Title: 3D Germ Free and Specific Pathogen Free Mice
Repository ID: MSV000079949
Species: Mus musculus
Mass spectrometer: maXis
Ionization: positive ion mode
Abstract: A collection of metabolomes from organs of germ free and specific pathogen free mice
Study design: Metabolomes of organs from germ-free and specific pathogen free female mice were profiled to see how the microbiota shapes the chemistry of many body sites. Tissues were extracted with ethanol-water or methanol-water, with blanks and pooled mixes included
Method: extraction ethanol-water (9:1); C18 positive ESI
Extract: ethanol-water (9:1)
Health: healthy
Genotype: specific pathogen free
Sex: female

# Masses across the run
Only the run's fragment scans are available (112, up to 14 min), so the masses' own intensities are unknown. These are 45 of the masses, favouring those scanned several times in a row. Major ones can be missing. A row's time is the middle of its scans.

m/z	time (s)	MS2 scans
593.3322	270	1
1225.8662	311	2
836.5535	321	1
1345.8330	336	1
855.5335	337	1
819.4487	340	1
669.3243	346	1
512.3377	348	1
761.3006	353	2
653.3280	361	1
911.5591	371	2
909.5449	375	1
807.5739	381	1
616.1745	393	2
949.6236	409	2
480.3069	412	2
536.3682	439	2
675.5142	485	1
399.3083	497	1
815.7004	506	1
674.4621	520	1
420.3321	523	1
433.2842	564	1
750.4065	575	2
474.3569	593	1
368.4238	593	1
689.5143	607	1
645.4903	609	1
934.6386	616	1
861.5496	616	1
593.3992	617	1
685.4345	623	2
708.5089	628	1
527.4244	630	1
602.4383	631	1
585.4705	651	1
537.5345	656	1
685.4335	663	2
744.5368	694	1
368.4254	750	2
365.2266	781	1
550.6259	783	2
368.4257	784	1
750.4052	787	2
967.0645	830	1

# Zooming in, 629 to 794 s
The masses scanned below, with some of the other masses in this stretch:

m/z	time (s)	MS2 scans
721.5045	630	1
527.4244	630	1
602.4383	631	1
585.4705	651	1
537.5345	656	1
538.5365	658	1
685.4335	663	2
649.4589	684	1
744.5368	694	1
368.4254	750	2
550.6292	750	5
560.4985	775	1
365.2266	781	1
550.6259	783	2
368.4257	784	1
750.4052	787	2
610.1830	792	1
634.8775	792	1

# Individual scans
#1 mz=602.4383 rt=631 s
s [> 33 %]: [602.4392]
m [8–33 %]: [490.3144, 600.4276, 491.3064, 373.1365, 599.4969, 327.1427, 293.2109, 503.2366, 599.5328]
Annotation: Best ion formula, uncertain: C34H61NNaO6+. A better scan would help confirm this.

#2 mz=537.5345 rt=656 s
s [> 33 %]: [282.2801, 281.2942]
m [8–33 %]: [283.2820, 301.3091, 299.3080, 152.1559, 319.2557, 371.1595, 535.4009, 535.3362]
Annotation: Best ion formula, uncertain: C34H69N2O2+.

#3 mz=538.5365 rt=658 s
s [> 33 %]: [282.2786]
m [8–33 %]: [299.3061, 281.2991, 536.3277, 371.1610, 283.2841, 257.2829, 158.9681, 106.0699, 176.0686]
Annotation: Best ion formula, uncertain: C34H69N2O2+. What was isolated is the M+1 isotope of that ion.

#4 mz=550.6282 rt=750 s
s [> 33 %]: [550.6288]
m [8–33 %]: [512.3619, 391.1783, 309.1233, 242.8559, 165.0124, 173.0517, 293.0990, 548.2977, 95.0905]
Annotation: Best ion formula, uncertain: C38H80N+. Some main peaks are unassigned, so the spectrum may be mixed.

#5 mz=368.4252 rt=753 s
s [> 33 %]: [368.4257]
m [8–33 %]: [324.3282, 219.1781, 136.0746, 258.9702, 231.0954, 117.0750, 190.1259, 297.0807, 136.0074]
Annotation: Best ion formula, uncertain: C25H54N+.

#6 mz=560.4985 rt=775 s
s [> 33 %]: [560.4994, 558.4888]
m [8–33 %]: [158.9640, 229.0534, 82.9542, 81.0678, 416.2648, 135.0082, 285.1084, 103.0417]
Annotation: Ion formula C34H67NNaO3+; adduct and structure open. This ion alone may not settle the call. Some main peaks are unassigned, so the spectrum may be mixed.

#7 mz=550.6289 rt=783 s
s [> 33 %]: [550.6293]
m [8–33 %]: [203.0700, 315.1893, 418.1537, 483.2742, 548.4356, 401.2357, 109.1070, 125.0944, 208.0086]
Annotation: Best ion formula, uncertain: C38H80N+. Some main peaks are unassigned, so the spectrum may be mixed.

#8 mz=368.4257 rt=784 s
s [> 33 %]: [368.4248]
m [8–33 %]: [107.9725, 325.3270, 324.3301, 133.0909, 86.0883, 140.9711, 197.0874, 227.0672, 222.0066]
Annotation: Best ion formula, uncertain: C25H54N+. A better scan would help confirm this.

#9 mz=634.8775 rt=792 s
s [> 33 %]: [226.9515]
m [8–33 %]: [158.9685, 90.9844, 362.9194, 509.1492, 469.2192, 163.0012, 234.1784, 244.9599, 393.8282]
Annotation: Likely salt cluster ion. A better scan would help confirm this. Estimated probability 0.78.

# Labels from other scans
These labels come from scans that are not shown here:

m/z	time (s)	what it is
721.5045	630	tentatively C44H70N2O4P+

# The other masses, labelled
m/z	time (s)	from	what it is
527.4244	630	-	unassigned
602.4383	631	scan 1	tentatively C34H61NNaO6+
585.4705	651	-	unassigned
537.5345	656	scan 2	tentatively C34H69N2O2+
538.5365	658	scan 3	perhaps an isotope peak of C34H69N2O2+
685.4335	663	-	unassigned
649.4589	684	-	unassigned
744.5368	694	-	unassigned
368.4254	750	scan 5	tentatively C25H54N+
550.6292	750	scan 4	tentatively C38H80N+ (the spectrum may be mixed)
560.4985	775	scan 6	probably C34H67NNaO3+ (the spectrum may be mixed)
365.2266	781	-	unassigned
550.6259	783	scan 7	tentatively C38H80N+ (the spectrum may be mixed)
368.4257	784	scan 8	tentatively C25H54N+
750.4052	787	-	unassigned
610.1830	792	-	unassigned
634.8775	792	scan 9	probably a salt cluster ion